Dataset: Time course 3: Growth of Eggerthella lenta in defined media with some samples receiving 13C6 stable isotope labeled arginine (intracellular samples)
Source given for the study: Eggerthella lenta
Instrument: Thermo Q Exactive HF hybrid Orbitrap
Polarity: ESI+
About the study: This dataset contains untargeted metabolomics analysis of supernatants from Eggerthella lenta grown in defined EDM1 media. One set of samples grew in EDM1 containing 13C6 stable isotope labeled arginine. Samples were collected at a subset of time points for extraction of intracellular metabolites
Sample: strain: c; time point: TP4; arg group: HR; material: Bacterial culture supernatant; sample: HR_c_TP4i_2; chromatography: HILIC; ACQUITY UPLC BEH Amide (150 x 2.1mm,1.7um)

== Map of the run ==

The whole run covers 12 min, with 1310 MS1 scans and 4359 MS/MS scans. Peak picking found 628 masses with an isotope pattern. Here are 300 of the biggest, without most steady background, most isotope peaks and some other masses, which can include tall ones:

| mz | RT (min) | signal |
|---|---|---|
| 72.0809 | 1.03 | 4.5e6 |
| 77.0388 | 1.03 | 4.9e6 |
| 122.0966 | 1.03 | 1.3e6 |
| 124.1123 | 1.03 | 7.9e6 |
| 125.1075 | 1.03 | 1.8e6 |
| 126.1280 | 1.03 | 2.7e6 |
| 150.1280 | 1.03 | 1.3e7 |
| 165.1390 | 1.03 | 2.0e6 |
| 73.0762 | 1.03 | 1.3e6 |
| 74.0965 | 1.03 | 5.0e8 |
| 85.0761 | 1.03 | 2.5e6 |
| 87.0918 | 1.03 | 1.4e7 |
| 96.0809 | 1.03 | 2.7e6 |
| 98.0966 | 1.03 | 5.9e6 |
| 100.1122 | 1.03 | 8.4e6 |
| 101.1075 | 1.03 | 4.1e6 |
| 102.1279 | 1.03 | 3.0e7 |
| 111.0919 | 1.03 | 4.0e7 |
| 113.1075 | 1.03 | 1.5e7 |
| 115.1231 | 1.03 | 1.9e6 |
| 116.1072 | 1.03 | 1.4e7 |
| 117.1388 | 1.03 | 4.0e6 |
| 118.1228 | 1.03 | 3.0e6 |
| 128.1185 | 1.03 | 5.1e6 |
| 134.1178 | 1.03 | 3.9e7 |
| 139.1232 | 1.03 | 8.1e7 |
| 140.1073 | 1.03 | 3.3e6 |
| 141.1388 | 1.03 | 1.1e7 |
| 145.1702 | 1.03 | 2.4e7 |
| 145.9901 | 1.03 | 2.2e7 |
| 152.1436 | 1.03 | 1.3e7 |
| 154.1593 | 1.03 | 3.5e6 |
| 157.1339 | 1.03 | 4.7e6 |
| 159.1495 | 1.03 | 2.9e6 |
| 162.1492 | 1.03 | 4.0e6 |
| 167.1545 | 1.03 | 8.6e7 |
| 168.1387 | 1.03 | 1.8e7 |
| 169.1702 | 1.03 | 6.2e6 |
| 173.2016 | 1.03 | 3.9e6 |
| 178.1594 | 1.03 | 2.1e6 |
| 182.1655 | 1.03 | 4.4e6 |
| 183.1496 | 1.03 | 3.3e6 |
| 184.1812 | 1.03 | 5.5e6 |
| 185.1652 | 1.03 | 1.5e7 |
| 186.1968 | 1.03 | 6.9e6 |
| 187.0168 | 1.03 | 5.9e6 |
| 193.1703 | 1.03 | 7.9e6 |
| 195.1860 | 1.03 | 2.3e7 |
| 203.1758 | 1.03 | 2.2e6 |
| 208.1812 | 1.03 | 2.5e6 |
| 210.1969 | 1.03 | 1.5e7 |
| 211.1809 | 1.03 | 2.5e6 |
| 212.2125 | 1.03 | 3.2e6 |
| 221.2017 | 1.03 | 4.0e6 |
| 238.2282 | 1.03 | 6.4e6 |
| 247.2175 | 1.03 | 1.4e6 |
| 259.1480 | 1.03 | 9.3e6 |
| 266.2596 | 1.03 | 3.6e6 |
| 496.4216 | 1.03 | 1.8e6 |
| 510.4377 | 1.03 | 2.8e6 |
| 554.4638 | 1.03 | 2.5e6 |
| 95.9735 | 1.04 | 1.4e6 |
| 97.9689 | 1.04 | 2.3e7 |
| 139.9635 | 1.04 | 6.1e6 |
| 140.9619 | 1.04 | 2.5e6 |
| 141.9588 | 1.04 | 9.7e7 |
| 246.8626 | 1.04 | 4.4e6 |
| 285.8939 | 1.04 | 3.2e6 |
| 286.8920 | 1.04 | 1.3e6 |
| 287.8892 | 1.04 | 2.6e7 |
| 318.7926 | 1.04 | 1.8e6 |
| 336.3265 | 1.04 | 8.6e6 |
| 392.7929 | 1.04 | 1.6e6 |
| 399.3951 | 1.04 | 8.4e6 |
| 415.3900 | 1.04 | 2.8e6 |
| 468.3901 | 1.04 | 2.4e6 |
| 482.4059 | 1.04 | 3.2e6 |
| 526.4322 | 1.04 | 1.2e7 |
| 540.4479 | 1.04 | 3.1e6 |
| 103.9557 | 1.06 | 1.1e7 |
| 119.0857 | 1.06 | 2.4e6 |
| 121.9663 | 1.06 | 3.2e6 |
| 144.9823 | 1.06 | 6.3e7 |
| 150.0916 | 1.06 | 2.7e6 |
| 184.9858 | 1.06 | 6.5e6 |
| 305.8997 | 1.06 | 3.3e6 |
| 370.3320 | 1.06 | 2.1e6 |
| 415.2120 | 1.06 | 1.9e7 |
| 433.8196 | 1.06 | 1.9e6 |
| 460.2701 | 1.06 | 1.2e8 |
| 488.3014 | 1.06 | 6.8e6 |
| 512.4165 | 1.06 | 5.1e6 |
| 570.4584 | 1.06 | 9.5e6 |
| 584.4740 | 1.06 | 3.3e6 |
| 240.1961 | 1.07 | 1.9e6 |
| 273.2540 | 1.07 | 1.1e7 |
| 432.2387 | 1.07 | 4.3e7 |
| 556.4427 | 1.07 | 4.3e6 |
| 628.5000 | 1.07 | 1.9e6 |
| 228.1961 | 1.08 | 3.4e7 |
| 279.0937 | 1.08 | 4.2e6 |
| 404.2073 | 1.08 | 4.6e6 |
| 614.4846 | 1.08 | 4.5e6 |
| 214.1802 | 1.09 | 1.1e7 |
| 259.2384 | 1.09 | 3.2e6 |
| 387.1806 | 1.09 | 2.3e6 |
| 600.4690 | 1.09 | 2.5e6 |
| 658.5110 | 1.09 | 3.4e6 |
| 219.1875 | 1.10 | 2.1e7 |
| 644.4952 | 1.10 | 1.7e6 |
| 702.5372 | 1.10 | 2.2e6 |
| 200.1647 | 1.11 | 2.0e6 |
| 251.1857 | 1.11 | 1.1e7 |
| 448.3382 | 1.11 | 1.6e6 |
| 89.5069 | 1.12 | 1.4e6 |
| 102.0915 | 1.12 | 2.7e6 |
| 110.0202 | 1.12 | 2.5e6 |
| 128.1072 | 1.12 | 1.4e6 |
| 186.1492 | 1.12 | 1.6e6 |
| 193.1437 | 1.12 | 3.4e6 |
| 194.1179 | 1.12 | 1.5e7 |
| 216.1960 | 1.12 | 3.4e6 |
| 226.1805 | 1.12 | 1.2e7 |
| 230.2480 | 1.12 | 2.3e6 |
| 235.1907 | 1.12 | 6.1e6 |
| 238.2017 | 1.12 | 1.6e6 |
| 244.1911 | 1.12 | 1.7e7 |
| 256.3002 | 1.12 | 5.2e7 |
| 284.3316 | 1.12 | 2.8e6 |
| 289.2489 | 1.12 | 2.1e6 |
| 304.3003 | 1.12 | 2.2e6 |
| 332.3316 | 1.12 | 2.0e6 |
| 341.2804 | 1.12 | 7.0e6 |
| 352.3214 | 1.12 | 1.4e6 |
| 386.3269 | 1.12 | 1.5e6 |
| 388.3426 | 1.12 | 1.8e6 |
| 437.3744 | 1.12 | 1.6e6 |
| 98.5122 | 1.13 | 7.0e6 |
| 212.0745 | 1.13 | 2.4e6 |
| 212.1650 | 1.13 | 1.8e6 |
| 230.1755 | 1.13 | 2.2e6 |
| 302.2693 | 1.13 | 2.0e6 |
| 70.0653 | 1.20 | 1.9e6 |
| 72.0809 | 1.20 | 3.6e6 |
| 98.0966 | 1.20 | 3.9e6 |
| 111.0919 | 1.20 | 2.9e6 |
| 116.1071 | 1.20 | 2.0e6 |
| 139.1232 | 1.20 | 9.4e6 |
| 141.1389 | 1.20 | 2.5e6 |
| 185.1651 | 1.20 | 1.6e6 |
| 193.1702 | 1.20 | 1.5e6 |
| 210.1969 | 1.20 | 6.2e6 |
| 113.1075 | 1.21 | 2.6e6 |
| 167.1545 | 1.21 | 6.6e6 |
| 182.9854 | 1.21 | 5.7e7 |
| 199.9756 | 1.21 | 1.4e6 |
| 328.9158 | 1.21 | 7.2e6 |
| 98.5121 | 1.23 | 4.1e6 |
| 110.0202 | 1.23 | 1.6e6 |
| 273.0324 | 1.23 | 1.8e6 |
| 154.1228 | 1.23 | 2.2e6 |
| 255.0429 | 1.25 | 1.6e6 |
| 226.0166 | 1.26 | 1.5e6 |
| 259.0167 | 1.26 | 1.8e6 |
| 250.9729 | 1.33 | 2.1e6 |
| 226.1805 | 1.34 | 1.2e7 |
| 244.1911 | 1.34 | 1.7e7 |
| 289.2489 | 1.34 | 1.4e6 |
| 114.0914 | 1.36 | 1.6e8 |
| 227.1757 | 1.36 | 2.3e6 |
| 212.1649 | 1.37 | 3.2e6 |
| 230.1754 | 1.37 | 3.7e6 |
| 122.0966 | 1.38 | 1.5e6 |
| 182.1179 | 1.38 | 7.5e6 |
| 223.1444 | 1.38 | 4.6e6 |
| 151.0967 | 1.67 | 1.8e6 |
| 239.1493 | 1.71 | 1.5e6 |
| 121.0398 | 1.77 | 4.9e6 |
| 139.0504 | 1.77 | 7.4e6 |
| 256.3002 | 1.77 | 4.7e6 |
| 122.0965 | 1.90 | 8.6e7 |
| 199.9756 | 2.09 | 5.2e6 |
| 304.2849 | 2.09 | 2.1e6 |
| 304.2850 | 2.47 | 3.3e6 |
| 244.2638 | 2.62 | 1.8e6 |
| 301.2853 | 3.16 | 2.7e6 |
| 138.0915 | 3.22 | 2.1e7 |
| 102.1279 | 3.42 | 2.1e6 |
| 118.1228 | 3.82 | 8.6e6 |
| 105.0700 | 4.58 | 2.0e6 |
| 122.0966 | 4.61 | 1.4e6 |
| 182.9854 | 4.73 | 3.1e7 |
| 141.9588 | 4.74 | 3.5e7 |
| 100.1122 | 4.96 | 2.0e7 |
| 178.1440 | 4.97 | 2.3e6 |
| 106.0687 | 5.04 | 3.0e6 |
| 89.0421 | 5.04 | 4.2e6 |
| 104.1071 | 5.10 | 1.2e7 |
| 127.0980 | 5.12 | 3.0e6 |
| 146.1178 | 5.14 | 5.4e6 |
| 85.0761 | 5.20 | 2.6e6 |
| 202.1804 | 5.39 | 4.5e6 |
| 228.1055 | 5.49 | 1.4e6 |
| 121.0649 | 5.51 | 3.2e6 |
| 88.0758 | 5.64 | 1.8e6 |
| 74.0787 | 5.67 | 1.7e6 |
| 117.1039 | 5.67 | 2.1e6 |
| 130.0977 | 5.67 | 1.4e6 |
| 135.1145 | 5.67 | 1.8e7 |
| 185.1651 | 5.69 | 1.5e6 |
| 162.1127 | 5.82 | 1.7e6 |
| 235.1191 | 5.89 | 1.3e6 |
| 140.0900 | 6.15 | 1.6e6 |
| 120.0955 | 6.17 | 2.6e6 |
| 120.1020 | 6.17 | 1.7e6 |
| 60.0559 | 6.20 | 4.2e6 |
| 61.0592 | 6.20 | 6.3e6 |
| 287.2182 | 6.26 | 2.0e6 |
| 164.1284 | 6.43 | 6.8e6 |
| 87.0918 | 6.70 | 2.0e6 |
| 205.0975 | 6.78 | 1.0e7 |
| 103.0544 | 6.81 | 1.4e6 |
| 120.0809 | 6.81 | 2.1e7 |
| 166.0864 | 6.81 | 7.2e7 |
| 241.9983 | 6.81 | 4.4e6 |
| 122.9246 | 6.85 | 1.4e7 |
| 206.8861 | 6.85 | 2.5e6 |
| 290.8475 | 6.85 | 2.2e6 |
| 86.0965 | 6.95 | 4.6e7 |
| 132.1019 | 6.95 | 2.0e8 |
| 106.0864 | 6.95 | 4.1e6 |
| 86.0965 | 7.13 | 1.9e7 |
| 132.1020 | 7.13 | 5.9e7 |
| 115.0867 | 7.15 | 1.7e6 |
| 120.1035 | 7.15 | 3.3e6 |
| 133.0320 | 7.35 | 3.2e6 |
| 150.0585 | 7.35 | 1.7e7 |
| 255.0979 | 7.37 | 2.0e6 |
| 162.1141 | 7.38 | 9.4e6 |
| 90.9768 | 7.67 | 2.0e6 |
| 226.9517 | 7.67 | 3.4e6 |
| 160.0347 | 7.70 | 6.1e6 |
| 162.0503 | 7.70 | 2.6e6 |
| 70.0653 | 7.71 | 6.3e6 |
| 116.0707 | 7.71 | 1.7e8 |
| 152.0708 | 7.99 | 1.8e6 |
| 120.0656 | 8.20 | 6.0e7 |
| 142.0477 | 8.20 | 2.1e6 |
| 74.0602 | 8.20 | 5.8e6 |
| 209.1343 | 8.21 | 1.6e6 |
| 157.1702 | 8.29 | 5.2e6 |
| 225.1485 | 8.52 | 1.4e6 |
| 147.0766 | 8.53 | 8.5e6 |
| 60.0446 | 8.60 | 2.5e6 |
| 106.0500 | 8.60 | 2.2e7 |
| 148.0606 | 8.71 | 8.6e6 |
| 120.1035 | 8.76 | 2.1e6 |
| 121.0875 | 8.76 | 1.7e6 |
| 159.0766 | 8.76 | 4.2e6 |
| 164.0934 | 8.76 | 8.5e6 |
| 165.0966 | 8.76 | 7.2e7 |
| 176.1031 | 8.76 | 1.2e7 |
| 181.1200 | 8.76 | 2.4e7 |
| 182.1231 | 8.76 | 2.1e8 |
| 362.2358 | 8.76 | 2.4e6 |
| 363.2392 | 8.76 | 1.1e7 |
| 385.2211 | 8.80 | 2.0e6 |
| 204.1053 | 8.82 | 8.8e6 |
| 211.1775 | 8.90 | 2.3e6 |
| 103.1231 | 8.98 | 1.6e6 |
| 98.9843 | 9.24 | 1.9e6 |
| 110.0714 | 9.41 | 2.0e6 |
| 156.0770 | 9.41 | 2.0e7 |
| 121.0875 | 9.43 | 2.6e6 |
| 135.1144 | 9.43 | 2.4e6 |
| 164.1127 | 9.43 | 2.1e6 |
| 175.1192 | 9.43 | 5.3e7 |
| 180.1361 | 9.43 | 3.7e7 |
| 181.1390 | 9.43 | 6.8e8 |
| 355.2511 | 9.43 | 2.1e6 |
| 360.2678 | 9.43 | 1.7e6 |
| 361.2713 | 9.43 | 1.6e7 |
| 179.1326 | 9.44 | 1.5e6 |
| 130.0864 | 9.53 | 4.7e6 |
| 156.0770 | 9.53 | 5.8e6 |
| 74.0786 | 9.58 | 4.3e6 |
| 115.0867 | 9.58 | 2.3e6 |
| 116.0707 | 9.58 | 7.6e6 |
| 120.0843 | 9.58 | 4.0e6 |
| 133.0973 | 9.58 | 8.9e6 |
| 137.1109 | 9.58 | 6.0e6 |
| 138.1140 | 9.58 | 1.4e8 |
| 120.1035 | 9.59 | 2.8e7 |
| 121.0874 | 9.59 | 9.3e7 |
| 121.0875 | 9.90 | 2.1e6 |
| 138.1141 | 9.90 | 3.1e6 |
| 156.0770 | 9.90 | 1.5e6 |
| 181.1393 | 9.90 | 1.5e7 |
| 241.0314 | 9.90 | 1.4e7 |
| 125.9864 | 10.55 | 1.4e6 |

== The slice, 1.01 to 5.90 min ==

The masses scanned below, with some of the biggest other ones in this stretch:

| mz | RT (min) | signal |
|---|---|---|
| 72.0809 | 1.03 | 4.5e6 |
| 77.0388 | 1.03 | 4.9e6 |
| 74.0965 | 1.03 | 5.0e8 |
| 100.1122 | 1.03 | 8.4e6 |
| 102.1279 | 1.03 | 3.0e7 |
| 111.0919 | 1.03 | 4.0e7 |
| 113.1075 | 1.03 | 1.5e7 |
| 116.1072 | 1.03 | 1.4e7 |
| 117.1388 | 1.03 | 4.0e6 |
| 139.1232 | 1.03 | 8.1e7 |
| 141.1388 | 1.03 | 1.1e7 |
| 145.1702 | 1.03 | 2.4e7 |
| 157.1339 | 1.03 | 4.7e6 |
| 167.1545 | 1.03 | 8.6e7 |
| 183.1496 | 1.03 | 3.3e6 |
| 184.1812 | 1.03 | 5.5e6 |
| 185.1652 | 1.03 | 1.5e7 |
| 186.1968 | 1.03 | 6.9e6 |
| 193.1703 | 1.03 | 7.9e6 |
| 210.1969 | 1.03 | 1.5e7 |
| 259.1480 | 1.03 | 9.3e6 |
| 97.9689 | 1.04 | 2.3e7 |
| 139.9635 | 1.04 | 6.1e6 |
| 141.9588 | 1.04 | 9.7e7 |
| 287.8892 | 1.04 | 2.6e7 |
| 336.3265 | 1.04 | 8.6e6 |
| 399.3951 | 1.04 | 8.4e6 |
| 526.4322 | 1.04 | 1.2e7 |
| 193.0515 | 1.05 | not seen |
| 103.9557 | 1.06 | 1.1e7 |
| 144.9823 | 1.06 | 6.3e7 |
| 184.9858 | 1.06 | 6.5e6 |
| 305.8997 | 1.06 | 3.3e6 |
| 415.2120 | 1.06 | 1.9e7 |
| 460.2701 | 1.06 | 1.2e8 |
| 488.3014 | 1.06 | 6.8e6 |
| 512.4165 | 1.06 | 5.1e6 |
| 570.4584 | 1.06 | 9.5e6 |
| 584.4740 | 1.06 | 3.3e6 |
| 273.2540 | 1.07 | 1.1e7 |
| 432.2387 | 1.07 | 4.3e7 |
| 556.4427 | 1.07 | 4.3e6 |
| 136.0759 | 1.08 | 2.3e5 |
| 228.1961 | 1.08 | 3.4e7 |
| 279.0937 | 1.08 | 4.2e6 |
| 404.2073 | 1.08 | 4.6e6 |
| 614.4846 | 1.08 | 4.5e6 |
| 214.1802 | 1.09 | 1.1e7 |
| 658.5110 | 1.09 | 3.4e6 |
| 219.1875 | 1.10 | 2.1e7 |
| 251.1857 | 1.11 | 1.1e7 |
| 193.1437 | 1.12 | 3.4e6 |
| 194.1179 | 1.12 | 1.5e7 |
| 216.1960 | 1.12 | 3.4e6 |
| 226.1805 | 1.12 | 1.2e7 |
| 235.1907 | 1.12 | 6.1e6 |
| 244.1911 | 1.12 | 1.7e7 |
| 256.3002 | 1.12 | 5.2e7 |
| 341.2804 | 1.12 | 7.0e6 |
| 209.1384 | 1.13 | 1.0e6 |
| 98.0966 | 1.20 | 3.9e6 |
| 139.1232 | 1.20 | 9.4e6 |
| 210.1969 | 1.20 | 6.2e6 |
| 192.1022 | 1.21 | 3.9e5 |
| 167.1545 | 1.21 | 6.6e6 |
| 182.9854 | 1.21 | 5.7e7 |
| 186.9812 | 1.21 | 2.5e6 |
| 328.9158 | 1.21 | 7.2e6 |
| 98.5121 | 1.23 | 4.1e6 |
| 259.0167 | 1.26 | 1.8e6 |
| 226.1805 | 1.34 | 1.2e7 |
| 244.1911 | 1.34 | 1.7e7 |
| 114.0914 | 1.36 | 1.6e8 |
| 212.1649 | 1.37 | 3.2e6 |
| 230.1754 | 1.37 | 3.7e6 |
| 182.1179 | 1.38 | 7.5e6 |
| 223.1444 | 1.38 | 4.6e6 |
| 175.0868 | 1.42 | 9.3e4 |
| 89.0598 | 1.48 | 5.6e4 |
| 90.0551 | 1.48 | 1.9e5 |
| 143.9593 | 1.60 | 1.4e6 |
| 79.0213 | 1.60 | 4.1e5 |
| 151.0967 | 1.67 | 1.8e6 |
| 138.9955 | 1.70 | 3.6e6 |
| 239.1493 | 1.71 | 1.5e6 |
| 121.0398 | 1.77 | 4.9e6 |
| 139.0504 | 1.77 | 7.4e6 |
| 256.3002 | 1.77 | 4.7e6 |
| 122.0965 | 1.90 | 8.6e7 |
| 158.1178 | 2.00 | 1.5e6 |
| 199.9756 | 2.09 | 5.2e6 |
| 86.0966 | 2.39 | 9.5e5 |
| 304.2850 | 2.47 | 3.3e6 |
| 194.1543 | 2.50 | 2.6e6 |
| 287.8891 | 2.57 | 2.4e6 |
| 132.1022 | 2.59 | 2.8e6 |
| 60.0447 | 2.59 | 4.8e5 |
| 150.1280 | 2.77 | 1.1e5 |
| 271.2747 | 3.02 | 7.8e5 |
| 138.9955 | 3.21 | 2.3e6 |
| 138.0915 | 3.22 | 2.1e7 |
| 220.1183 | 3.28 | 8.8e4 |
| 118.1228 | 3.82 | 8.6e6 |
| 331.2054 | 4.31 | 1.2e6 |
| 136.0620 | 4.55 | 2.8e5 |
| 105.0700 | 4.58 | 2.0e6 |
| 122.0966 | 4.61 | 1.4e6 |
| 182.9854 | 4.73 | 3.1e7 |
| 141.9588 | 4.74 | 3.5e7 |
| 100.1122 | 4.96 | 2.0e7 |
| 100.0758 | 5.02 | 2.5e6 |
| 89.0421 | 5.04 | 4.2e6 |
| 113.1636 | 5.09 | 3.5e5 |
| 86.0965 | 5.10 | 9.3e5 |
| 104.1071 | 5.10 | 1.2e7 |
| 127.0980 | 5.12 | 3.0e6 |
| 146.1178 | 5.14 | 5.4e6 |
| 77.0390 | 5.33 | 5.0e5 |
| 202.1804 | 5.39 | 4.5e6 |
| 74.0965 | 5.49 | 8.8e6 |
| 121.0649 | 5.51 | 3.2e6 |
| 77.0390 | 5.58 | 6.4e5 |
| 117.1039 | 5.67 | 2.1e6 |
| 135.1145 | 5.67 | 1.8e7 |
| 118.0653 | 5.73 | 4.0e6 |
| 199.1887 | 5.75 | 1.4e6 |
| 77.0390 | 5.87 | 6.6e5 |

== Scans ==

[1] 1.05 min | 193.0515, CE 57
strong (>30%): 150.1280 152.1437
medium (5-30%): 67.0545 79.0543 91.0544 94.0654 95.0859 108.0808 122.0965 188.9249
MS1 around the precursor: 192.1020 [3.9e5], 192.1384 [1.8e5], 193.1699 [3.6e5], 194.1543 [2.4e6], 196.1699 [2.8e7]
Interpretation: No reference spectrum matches. No confident formula. Low-mass fragments fit 95.0859 C7H11+, 91.0544 C7H7+, 79.0543 C6H7+, 67.0545 C5H7+.

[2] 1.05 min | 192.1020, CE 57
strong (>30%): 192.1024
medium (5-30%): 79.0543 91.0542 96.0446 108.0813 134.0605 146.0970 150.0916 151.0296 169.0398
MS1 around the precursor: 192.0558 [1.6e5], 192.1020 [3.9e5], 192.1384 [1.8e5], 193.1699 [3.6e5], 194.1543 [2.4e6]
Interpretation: Composition C11H14NO2+; not identified further. Confidence 0.96.
Peaks:
79.0543 C6H7+ loss of C5H7NO2
91.0542 C7H7+ loss of C4H7NO2
96.0446 C5H6NO+ loss of C6H8O
108.0813 C7H10N+ loss of C4H4O2
134.0605 C8H8NO+ loss of C3H6O
146.0970 C10H12N+ loss of CH2O2
150.0916 C9H12NO+ loss of C2H2O
192.1024 C11H14NO2+ (precursor)

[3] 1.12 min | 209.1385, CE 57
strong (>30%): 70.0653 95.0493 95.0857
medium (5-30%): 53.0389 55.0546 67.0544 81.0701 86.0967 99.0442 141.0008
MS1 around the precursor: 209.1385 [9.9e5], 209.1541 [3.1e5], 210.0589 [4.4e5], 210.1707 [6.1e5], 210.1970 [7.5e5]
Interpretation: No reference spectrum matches. No confident formula. Low-mass fragments fit 86.0967 C5H12N+, 70.0653 C4H8N+. Commonly read as 86.0967 (leucine or isoleucine immonium), 70.0653 (proline immonium), though other structures fit.

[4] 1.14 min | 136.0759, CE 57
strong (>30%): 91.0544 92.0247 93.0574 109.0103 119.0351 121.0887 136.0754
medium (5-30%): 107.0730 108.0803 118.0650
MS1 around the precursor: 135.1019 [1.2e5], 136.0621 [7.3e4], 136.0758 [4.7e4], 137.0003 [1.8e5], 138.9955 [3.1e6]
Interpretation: Composition C8H10NO+; not identified further. The spectrum may be mixed.

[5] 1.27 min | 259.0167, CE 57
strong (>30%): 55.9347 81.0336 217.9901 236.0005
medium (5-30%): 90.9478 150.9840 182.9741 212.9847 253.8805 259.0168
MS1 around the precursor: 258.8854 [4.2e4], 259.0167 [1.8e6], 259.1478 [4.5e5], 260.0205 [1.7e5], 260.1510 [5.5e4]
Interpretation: Reads as inorganic or metal-containing ion. Confidence 0.80.

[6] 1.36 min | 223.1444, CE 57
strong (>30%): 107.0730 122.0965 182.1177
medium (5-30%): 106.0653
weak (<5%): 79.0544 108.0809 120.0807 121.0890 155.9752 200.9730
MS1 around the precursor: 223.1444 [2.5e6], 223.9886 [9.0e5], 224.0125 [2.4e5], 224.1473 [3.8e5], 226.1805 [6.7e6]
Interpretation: Best ion formula, uncertain: C12H19N2O2+. This spectrum alone may not be enough to confirm it. Confidence 0.51.
Peaks:
106.0653 C7H8N+ loss of C5H11NO2
107.0730 C7H9N+•
122.0965 C8H12N+ loss of C4H7NO2
182.1177 C10H16NO2+ loss of C2H3N

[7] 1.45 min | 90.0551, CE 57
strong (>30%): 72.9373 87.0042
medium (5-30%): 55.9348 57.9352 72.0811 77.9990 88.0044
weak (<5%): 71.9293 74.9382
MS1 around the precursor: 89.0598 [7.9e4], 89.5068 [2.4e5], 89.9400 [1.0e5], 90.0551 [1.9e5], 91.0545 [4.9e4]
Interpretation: Composition C3H8NO2+; not identified further. Some main peaks are unassigned, so the spectrum may be mixed. The spectrum may be mixed.

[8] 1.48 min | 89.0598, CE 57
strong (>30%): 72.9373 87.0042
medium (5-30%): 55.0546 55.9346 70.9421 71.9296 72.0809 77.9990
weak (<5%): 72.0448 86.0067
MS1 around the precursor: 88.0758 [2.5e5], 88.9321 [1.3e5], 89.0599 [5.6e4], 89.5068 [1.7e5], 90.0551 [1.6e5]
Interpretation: Composition C4H9O2+; not identified further. A better scan would help confirm this. Some main peaks are unassigned, so the spectrum may be mixed. The spectrum may be mixed.

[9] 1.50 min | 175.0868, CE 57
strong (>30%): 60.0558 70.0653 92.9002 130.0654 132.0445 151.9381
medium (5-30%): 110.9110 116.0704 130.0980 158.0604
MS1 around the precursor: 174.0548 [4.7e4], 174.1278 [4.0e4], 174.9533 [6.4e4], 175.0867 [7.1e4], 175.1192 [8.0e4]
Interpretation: Best ion formula, uncertain: C10H11N2O+. This spectrum alone may not be enough to confirm it. The spectrum may be mixed.

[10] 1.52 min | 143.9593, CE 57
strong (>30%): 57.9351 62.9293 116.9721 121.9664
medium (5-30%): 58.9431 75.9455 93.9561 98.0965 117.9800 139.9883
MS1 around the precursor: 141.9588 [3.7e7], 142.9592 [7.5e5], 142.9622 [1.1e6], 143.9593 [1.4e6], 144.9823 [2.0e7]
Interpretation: Reads as inorganic or metal-containing ion. Confidence 0.80.

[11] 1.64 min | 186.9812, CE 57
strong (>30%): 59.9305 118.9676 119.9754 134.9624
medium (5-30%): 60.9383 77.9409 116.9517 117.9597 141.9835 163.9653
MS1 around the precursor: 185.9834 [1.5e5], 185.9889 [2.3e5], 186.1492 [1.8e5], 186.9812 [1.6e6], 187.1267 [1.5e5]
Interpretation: Reads as inorganic or metal-containing ion. Confidence 0.80.

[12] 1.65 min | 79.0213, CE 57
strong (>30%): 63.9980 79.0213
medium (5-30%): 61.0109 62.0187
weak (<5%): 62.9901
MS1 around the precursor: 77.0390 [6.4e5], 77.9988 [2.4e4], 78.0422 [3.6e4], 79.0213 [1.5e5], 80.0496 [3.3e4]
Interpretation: Best structure, with high confidence: Dimethyl sulfoxide, C[S+](C)[O-] (C2H6OS, [M+H]+). Confidence 0.90.
Chance of each structure for C2H6OS [M+H]+:
Dimethyl sulfoxide, C[S+](C)[O-] (0.90)
something else (0.10)
Peaks:
61.0109 C2H5S+ loss of H2O
79.0213 C2H7OS+ (precursor)

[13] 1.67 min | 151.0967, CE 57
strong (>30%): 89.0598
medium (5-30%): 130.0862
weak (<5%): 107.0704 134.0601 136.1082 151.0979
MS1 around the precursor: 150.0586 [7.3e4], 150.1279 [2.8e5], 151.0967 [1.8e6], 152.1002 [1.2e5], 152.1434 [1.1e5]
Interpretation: [M+H]+ of C6H14O4, probably Triethylene glycol, OCCOCCOCCO. Confidence 0.77. Likely class: Organooxygen compounds.
Chance of each structure for C6H14O4 [M+H]+:
Triethylene glycol, OCCOCCOCCO (0.77)
something else (0.23)
Peaks:
89.0598 C4H9O2+ (piece *CCOCCO)
107.0704 C4H11O3+ loss of C2H4O
151.0979 C6H15O4+ (precursor)

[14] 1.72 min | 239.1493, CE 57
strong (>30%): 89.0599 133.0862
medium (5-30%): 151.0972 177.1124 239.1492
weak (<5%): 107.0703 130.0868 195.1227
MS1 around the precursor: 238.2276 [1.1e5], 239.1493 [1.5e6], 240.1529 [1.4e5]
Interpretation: [M+H]+ of C10H22O6, probably pentaethylene glycol, OCCOCCOCCOCCOCCO. Confidence 0.90. Likely class: Organooxygen compounds.
Chance of each structure for C10H22O6 [M+H]+:
pentaethylene glycol, OCCOCCOCCOCCOCCO (0.90)
something else (0.10)
Peaks:
89.0599 C4H9O2+ (piece *CCOCCO)
107.0703 C4H11O3+ (piece *OCCOCCO)
133.0862 C6H13O3+ (piece *CCOCCOCCO)
151.0972 C6H15O4+ (piece *OCCOCCOCCO)
177.1124 C8H17O4+ (piece *CCOCCOCCOCCO)
239.1492 C10H23O6+ (precursor)

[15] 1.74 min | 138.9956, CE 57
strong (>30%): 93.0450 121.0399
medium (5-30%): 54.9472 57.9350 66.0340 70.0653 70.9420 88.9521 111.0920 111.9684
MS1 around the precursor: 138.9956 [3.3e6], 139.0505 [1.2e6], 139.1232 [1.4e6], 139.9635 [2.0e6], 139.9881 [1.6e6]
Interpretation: Reads as inorganic or metal-containing ion. A better scan would help confirm this. Confidence 0.78.

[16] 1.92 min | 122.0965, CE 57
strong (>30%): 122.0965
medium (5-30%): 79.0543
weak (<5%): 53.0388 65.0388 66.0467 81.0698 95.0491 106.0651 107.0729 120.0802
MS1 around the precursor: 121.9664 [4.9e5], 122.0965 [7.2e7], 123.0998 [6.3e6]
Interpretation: Composition C8H12N+; not identified further. Confidence 1.00. Likely class: Pyridines and derivatives.
Peaks:
53.0388 C4H5+ loss of C4H7N
65.0388 C5H5+ loss of C3H7N
79.0543 C6H7+ loss of C2H5N
81.0698 C6H9+ loss of C2H3N
106.0651 C7H8N+ loss of CH4
107.0729 C7H9N+•
122.0965 C8H12N+ (precursor)

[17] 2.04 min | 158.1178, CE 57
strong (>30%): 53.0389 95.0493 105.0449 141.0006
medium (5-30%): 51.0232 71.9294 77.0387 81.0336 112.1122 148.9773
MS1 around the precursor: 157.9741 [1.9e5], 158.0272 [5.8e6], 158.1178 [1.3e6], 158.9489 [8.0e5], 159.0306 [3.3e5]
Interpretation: Composition C8H16NO2+; not identified further. Confidence 0.98.
Peaks:
51.0232 C4H3+
53.0389 C4H5+ loss of C4H11NO2
77.0387 C6H5+
81.0336 C5H5O+
95.0493 C6H7O+
112.1122 C7H14N+ loss of CH2O2

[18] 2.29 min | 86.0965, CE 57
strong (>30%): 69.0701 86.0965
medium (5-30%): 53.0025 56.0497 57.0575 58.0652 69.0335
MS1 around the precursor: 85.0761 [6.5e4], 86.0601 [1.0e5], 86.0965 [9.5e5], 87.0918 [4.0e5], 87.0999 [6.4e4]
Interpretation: Composition C5H12N+; not identified further. Confidence 1.00.
Peaks:
56.0497 C3H6N+ loss of C2H6
58.0652 C3H8N+ loss of C2H4
69.0701 C5H9+ loss of NH3
86.0965 C5H12N+ (precursor)

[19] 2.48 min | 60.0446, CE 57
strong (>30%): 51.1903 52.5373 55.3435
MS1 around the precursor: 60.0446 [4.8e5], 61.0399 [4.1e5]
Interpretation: Best ion formula, uncertain: C2H6NO+. May be an in-source fragment. Some main peaks are unassigned, so the spectrum may be mixed.

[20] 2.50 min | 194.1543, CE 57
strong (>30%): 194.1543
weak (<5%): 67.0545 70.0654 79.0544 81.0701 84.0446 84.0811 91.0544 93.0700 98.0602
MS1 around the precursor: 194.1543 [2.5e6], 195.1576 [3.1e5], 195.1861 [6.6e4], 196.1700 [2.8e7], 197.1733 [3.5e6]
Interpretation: Ion C12H20NO+, likely [M+H]+ of C12H19NO; structure open. Confidence 0.86.
Chance of each structure for C12H19NO [M+H]+:
1-azatricyclo[7.3.1.05,13]tridecan-2-one, O=C1CCC2CCCC3CCCN1C32 (0.15)
4-methyl-9-azatricyclo[7.3.0.03,5]dodecan-8-one, CC1C2CCC(=O)N3CCCC3CC12 (0.06)
C=CCC1CCCC(=O)N2CCCC12 (0.05)
something else (0.74)
Peaks:
67.0545 C5H7+ loss of C7H13NO
70.0654 C4H8N+ loss of C8H12O
79.0544 C6H7+ loss of C6H13NO
81.0701 C6H9+ loss of C6H11NO
84.0446 C4H6NO+ loss of C8H14
84.0811 C5H10N+ loss of C7H10O
91.0544 C7H7+ loss of C5H13NO
93.0700 C7H9+ loss of C5H11NO
98.0602 C5H8NO+ loss of C7H12
194.1543 C12H20NO+ (precursor)

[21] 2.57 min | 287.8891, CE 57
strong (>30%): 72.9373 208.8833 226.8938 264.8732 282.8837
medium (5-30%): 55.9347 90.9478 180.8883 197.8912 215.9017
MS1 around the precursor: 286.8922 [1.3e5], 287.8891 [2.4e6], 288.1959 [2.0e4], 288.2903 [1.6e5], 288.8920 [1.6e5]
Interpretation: Reads as inorganic or metal-containing ion. Confidence 0.80.

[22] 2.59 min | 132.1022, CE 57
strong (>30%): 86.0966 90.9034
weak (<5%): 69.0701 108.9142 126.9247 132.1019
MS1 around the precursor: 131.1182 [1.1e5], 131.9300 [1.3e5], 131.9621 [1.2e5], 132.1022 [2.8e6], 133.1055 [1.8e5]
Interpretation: [M+H]+ of C6H13NO2; a weak lead is Leucine, CC(C)CC(N)C(=O)O or something close to it. Confidence 0.55. Likely class: Carboxylic acids and derivatives.
Peaks:
69.0701 C5H9+ loss of CH5NO2
86.0966 C5H12N+ loss of CH2O2
132.1019 C6H14NO2+ (precursor)

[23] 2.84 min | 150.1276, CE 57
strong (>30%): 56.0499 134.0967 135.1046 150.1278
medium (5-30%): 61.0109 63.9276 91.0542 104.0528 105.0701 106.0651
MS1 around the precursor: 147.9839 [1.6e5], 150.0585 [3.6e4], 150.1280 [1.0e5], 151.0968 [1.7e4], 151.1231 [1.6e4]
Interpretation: Composition C10H16N+; not identified further. Confidence 1.00.
Peaks:
56.0499 C3H6N+ loss of C7H10
91.0542 C7H7+ loss of C3H9N
105.0701 C8H9+ loss of C2H7N
106.0651 C7H8N+ loss of C3H8
134.0967 C9H12N+ loss of CH4
135.1046 C9H13N+•
150.1278 C10H16N+ (precursor)

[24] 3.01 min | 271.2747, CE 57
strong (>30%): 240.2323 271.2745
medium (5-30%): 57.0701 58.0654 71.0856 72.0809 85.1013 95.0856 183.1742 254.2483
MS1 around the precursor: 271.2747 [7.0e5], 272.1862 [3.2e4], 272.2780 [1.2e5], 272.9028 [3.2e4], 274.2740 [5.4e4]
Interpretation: Composition C16H35N2O+; not identified further. Confidence 1.00.
Peaks:
57.0701 C4H9+
58.0654 C3H8N+
71.0856 C5H11+
72.0809 C4H10N+ loss of C12H25NO
85.1013 C6H13+ loss of C10H22N2O
95.0856 C7H11+
183.1742 C12H23O+ loss of C4H12N2
240.2323 C15H30NO+ loss of CH5N
254.2483 C16H32NO+ loss of NH3
271.2745 C16H35N2O+ (precursor)

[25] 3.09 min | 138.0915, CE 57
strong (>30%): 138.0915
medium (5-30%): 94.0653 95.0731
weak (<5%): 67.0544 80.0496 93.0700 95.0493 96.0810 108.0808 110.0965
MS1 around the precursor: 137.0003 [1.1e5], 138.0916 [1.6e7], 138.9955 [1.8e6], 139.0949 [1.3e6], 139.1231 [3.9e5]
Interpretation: Ion C8H12NO+, likely [M+H]+ of C8H11NO; structure open. Confidence 0.99. Likely class: Pyridines and derivatives.
Peaks:
67.0544 C5H7+ loss of C3H5NO
80.0496 C5H6N+ loss of C3H6O
93.0700 C7H9+ loss of CH3NO
94.0653 C6H8N+ loss of C2H4O
95.0493 C6H7O+ loss of C2H5N
96.0810 C6H10N+ loss of C2H2O
108.0808 C7H10N+ loss of CH2O
110.0965 C7H12N+ loss of CO
138.0915 C8H12NO+ (precursor)

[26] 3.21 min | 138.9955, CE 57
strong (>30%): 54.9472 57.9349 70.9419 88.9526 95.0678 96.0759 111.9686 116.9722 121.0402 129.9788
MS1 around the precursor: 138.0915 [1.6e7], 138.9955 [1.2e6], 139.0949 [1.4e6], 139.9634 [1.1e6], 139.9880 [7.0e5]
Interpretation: Reads as inorganic or metal-containing ion. A better scan would help confirm this. Confidence 0.78. The spectrum may be mixed.

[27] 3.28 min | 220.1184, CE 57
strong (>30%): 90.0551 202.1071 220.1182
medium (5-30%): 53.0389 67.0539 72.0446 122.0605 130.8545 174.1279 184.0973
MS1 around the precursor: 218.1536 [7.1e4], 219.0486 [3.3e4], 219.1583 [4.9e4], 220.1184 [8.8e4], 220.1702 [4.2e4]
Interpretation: Best structure, with high confidence: pantothenic acid, CC(C)(CO)C(O)C(=O)NCCC(=O)O (C9H17NO5, [M+H]+). Confidence 0.96. Likely class: Organooxygen compounds.
Chance of each structure for C9H17NO5 [M+H]+:
pantothenic acid, CC(C)(CO)C(O)C(=O)NCCC(=O)O (0.96)
something else (0.04)
Peaks:
53.0389 C4H5+ loss of C5H13NO5
67.0539 C5H7+ loss of C4H11NO5
72.0446 C3H6NO+ loss of C6H12O4
90.0551 C3H8NO2+ loss of C6H10O3
122.0605 C7H8NO+
184.0973 C9H14NO3+ loss of 2 H2O
202.1071 C9H16NO4+ loss of H2O
220.1182 C9H18NO5+ (precursor)

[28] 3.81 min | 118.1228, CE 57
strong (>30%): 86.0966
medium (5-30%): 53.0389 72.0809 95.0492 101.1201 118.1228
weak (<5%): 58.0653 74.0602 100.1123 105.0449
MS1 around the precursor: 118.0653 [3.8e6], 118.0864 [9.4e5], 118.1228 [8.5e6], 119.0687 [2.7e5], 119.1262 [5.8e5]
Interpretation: Composition C6H16NO+; not identified further. Confidence 1.00.
Peaks:
53.0389 C4H5+
58.0653 C3H8N+ loss of C3H8O
72.0809 C4H10N+ loss of C2H6O
86.0966 C5H12N+ loss of CH4O
100.1123 C6H14N+ loss of H2O
118.1228 C6H16NO+ (precursor)

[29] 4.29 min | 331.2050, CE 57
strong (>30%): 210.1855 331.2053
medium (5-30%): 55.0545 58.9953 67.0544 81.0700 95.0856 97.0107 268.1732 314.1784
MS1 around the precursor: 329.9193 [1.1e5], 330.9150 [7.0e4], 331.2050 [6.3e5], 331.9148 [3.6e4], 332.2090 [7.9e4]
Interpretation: Ion C16H31N2O3S+, likely [M+H]+ of C16H30N2O3S; structure open. Confidence 0.83.
Peaks:
55.0545 C4H7+
58.9953 C2H3S+
67.0544 C5H7+
81.0700 C6H9+
95.0856 C7H11+
97.0107 C5H5S+
210.1855 C13H24NO+ loss of C3H7NO2S
268.1732 C15H26NOS+ loss of CH5NO2
314.1784 C16H28NO3S+ loss of NH3
331.2053 C16H31N2O3S+ (precursor)

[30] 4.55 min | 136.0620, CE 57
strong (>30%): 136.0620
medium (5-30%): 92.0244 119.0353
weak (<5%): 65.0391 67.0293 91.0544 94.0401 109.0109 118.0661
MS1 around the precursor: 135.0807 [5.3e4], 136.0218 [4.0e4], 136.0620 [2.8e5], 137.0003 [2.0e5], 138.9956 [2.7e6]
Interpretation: Composition C5H6N5+; not identified further. Confidence 1.00. Likely class: Imidazopyrimidines.
Peaks:
67.0293 C3H3N2+ loss of C2H3N3
92.0244 C4H2N3+ loss of CH4N2
94.0401 C4H4N3+ loss of CH2N2
119.0353 C5H3N4+ loss of NH3
136.0620 C5H6N5+ (precursor)

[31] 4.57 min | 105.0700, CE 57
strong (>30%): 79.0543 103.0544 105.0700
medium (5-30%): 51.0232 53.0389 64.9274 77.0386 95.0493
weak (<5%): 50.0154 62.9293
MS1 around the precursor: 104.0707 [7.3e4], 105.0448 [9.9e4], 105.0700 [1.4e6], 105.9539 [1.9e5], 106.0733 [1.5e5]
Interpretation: Composition C8H9+; not identified further. Confidence 1.00.
Peaks:
51.0232 C4H3+ loss of C4H6
53.0389 C4H5+ loss of C4H4
77.0386 C6H5+ loss of C2H4
79.0543 C6H7+ loss of C2H2
105.0700 C8H9+ (precursor)

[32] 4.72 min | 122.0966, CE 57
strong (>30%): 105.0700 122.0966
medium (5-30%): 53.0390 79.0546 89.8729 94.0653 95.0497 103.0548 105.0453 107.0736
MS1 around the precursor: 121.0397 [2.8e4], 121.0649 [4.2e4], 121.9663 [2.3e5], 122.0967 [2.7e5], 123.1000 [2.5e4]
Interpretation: [M+H]+ of Phenethylamine (C8H11N); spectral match. C(CN)c1ccccc1 Ambiguous: 3,4-Dimethylaniline (Cc1ccc(N)cc1C) fits too. Belongs to Benzene and substituted derivatives.
Peaks:
53.0390 C4H5+ loss of C4H7N
79.0546 C6H7+ loss of C2H5N
105.0700 C8H9+ loss of NH3
122.0966 C8H12N+ (precursor)

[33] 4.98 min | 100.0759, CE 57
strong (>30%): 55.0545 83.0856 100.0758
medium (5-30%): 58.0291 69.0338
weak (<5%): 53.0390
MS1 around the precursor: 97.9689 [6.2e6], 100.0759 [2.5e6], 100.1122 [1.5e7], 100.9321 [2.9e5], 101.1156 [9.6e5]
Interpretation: Composition C5H10NO+; not identified further. Confidence 1.00. The spectrum may be mixed.
Peaks:
55.0545 C4H7+ loss of CH3NO
58.0291 C2H4NO+ loss of C3H6
69.0338 C4H5O+ loss of CH5N
100.0758 C5H10NO+ (precursor)

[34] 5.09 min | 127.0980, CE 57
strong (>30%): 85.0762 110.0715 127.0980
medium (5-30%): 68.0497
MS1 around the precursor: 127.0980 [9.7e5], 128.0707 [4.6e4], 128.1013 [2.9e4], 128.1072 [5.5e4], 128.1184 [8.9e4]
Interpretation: Ion C5H11N4+, likely [M+H]+ of C5H10N4; structure open. Confidence 0.87. Likely class: Organonitrogen compounds.
Chance of each structure for C5H10N4 [M+H]+:
2-(3-cyanopropyl)guanidine, N#CCCCN=C(N)N (0.49)
5,6-dihydro-1H-pyridazine-2-carboximidamide, N=C(N)N1C=CCCN1 (0.04)
something else (0.47)
Peaks:
68.0497 C4H6N+ loss of CH5N3
85.0762 C4H9N2+ loss of CH2N2
110.0715 C5H8N3+ loss of NH3
127.0980 C5H11N4+ (precursor)

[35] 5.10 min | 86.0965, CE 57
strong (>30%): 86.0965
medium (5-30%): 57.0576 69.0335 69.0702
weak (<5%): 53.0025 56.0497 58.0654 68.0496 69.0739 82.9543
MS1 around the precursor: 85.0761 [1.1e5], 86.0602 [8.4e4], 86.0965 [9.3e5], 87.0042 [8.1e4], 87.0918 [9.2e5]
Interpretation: Ion C5H12N+, likely [M+H]+ of C5H11N; structure open. Confidence 0.79.
Chance of each structure for C5H11N [M+H]+:
pentan-2-imine, CCCC(C)=N (0.07)
Piperidine, C1CCNCC1 (0.07)
something else (0.86)
Peaks:
56.0497 C3H6N+ loss of C2H6
58.0654 C3H8N+ loss of C2H4
69.0702 C5H9+ loss of NH3
86.0965 C5H12N+ (precursor)

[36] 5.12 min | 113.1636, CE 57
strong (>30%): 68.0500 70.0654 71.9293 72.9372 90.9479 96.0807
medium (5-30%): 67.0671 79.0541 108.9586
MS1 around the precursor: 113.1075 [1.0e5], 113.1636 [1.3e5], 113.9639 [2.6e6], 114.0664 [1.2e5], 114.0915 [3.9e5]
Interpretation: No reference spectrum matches. No confident formula. The spectrum may be mixed.

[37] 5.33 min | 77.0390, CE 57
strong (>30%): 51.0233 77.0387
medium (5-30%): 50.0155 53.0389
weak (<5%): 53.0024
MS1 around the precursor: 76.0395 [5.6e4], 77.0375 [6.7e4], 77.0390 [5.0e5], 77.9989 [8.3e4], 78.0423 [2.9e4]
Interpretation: Composition C6H5+; not identified further. Confidence 0.91.
Peaks:
50.0155 C4H2+•
51.0233 C4H3+ loss of C2H2
77.0387 C6H5+ (precursor)

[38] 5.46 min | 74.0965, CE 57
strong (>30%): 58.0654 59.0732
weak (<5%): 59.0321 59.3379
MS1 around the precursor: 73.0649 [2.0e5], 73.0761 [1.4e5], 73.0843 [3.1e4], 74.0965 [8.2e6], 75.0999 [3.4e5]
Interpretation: Ion C4H12N+, likely [M+H]+ of C4H11N; structure open. Confidence 0.77. Likely class: Organonitrogen compounds.
Chance of each structure:
N,N-Dimethylethylamine, CCN(C)C as [M+H]+ (0.11)
Tetramethylammonium, C[N+](C)(C)C as [M]+ (0.06)
Diethylamine, CCNCC as [M+H]+ (0.05)
Sec-Butylamine, CCC(C)N as [M+H]+ (0.04)
something else (0.74)
Peaks:
58.0654 C3H8N+ loss of CH4

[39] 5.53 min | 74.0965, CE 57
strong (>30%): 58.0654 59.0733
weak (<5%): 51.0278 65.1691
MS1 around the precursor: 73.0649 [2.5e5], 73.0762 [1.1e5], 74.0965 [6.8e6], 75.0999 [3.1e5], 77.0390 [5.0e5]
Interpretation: Ion C4H12N+, likely [M+H]+ of C4H11N; structure open. Confidence 0.83. Likely class: Organonitrogen compounds.
Chance of each structure:
N,N-Dimethylethylamine, CCN(C)C as [M+H]+ (0.35)
Tetramethylammonium, C[N+](C)(C)C as [M]+ (0.14)
Diethylamine, CCNCC as [M+H]+ (0.14)
something else (0.37)
Peaks:
58.0654 C3H8N+ loss of CH4

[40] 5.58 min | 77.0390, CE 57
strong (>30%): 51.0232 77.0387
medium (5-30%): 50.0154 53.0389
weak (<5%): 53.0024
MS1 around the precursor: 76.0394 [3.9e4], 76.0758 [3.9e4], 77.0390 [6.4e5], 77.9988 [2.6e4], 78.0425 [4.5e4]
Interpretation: [M+H-H2O]+ of C6H6O; best candidate, uncertain: Phenol, Oc1ccccc1. Confidence 0.67.
Chance of each structure for C6H6O [M+H-H2O]+:
Phenol, Oc1ccccc1 (0.67)
something else (0.33)
Peaks:
50.0154 C4H2+•
51.0232 C4H3+ loss of C2H2
77.0387 C6H5+ (precursor)

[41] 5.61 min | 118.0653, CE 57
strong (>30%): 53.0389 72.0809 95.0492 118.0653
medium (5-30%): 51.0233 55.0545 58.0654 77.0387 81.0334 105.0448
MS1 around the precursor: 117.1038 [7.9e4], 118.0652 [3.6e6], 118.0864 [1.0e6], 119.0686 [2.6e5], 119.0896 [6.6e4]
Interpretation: Composition C8H8N+; not identified further.

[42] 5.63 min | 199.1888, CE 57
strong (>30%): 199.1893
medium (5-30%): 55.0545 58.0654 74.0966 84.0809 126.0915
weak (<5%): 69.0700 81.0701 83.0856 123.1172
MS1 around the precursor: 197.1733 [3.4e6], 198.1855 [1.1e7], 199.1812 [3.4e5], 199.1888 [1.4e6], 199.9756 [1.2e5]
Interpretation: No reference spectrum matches. No confident formula. Low-mass fragments fit 74.0966 C4H12N+.

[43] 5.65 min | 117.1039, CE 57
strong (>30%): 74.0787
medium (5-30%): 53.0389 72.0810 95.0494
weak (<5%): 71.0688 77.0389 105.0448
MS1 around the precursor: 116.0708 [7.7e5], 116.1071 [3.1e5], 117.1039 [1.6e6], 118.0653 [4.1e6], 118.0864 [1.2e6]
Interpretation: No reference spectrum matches. No confident formula. Low-mass fragments fit 72.0810 C4H10N+.

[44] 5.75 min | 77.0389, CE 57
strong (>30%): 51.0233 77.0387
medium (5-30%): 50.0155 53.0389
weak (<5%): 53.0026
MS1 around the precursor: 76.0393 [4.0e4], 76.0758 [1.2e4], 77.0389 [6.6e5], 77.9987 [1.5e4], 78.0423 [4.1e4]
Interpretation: Best ion formula, uncertain: C6H5+. May be an in-source fragment. Confidence 0.67.
Peaks:
50.0155 C4H2+•
51.0233 C4H3+ loss of C2H2
77.0387 C6H5+ (precursor)

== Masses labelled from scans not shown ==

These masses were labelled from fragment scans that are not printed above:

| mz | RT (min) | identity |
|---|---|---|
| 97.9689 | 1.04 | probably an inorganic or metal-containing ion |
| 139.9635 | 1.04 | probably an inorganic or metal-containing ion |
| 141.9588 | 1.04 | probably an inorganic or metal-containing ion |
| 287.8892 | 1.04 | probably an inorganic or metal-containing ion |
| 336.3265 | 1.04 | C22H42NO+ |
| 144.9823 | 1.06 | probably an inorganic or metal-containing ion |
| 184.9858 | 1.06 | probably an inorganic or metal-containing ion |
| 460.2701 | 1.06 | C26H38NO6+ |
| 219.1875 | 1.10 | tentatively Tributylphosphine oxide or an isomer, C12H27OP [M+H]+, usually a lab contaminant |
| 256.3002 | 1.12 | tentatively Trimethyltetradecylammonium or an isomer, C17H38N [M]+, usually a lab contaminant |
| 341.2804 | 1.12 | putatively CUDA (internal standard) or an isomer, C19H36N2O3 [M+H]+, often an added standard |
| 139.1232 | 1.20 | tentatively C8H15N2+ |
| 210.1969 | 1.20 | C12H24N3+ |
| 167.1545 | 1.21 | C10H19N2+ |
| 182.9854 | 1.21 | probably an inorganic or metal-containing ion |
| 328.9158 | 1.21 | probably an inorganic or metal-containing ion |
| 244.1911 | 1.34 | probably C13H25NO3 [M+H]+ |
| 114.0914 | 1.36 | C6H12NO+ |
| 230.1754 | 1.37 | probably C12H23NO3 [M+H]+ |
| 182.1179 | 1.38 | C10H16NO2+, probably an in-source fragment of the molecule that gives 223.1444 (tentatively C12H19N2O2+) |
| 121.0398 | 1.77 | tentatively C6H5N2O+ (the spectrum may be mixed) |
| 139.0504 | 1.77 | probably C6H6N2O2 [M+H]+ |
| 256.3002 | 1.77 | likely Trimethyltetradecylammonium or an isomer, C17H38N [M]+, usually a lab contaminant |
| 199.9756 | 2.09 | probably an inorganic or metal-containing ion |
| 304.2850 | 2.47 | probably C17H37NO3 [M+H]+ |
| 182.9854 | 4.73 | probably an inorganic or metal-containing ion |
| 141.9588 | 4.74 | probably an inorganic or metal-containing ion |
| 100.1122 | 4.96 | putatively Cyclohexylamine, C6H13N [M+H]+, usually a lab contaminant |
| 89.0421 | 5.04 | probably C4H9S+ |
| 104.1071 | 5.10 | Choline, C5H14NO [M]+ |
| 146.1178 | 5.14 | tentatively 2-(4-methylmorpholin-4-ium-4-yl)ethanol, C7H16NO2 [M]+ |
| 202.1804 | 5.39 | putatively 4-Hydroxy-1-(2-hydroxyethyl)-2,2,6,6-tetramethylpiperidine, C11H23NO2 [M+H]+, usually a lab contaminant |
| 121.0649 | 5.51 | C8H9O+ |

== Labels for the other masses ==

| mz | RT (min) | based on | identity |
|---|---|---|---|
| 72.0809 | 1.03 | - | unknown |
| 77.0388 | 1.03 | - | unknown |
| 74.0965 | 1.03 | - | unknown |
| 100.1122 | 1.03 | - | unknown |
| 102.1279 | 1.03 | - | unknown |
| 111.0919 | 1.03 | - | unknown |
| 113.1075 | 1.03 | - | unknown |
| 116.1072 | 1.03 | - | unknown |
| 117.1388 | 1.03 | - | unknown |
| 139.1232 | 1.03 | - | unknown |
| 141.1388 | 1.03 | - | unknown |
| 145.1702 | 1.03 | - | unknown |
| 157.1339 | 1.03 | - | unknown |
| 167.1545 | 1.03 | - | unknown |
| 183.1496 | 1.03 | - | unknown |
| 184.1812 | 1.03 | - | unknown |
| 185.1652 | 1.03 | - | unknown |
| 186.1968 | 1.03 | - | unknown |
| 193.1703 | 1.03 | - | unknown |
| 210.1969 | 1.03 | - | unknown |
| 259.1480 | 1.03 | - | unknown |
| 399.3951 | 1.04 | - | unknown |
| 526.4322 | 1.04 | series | likely an ethoxylated polymer, in a series with steps of C2H4O |
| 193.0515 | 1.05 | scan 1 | unknown |
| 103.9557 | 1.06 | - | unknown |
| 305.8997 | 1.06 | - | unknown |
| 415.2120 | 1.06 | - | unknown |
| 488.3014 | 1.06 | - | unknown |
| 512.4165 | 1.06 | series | likely an ethoxylated polymer, in a series with steps of C2H4O |
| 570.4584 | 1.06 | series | likely an ethoxylated polymer, in a series with steps of C2H4O |
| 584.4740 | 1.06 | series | likely an ethoxylated polymer, in a series with steps of C2H4O |
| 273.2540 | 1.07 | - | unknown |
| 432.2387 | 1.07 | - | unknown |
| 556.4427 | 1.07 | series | likely an ethoxylated polymer, in a series with steps of C2H4O |
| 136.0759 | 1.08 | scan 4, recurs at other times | probably C8H10NO+ (the spectrum may be mixed) (perhaps background, or a peak's tail) |
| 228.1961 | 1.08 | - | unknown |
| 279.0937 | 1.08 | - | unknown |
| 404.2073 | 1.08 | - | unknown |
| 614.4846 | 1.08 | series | likely an ethoxylated polymer, in a series with steps of C2H4O |
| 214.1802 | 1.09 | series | likely an ethoxylated polymer, in a series with steps of C2H4O |
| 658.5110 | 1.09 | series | likely an ethoxylated polymer, in a series with steps of C2H4O |
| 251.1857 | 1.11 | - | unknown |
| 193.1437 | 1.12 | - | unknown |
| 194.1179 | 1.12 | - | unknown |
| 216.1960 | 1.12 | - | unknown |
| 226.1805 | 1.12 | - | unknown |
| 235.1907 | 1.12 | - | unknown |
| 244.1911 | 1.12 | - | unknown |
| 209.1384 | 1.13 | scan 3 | unknown |
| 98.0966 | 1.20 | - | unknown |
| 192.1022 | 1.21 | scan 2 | C11H14NO2+ |
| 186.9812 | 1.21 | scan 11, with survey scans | probably an isotope peak of 184.9858 |
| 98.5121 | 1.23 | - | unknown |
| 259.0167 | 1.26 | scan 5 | probably an inorganic or metal-containing ion |
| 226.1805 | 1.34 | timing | probably [M+H-H2O]+ of the molecule that gives 244.1911 (C13H25NO3) |
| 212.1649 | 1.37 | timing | probably [M+H-H2O]+ of the molecule that gives 230.1754 (C12H23NO3) |
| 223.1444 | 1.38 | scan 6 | tentatively C12H19N2O2+ |
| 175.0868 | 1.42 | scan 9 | tentatively C10H11N2O+ (the spectrum may be mixed) |
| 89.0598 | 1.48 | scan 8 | probably C4H9O2+ (the spectrum may be mixed) |
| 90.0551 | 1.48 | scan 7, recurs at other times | probably C3H8NO2+ (the spectrum may be mixed) (perhaps background, or a peak's tail) |
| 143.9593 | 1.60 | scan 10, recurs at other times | probably an inorganic or metal-containing ion (perhaps background, or a peak's tail) |
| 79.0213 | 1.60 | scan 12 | Dimethyl sulfoxide, C2H6OS [M+H]+, usually a lab contaminant |
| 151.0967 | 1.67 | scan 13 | likely Triethylene glycol, C6H14O4 [M+H]+, usually a lab contaminant |
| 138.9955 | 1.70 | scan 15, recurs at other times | probably an inorganic or metal-containing ion (perhaps background, or a peak's tail) |
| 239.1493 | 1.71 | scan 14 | likely pentaethylene glycol, C10H22O6 [M+H]+, usually a lab contaminant |
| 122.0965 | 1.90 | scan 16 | C8H12N+ |
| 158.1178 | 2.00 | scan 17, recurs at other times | C8H16NO2+ (perhaps background, or a peak's tail) |
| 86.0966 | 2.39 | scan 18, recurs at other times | C5H12N+ (perhaps background, or a peak's tail) |
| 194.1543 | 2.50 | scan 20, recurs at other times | probably C12H19NO [M+H]+ (perhaps background, or a peak's tail) |
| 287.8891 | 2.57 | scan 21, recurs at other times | probably an inorganic or metal-containing ion (perhaps background, or a peak's tail) |
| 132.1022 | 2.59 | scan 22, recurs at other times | tentatively Leucine or an isomer, C6H13NO2 [M+H]+ (perhaps background, or a peak's tail) |
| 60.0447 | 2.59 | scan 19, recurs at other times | tentatively C2H6NO+ (the spectrum may be mixed) (perhaps background, or a peak's tail) |
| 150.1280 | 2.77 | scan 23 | C10H16N+ |
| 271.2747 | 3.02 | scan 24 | C16H35N2O+ |
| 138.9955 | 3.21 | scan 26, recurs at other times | probably an inorganic or metal-containing ion (perhaps background, or a peak's tail) |
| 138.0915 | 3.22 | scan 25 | probably C8H11NO [M+H]+ |
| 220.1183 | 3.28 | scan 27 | pantothenic acid, C9H17NO5 [M+H]+ |
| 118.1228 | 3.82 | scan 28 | C6H16NO+ |
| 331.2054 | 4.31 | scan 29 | probably C16H30N2O3S [M+H]+ |
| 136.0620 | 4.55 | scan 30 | C5H6N5+ |
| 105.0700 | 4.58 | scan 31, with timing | probably [M+H-NH3]+ of the molecule that gives 122.0966 (putatively Phenethylamine or an isomer) |
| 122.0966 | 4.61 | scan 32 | putatively Phenethylamine or an isomer, C8H11N [M+H]+ |
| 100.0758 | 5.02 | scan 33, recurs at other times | C5H10NO+ (the spectrum may be mixed) (perhaps background, or a peak's tail) |
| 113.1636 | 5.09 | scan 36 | unknown |
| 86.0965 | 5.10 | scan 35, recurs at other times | probably C5H11N [M+H]+ (perhaps background, or a peak's tail) |
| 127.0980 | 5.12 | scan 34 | probably C5H10N4 [M+H]+ |
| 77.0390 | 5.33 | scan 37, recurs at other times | C6H5+ (perhaps background, or a peak's tail) |
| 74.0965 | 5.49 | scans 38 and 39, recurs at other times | probably C4H11N [M+H]+ (perhaps background, or a peak's tail) |
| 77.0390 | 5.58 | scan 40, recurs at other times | tentatively Phenol, C6H6O [M+H-H2O]+ (perhaps background, or a peak's tail) |
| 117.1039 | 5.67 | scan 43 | unknown |
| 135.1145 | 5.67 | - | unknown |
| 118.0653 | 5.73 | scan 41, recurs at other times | probably C8H8N+ (perhaps background, or a peak's tail) |
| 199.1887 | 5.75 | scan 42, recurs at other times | unknown (perhaps background, or a peak's tail) |
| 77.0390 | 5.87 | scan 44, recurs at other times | tentatively C6H5+ (perhaps background, or a peak's tail) |

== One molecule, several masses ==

- At 1.34 min, 2 masses probably come from one molecule, C13H25NO3: 244.1911 [M+H]+ and 226.1805 [M+H-H2O]+.
- At 1.37 min, 2 masses probably come from one molecule, C12H23NO3: 230.1754 [M+H]+ and 212.1649 [M+H-H2O]+.
- At 4.61 min, 2 masses probably come from one molecule, putatively Phenethylamine or an isomer (C8H11N): 122.0966 [M+H]+ and 105.0700 [M+H-NH3]+.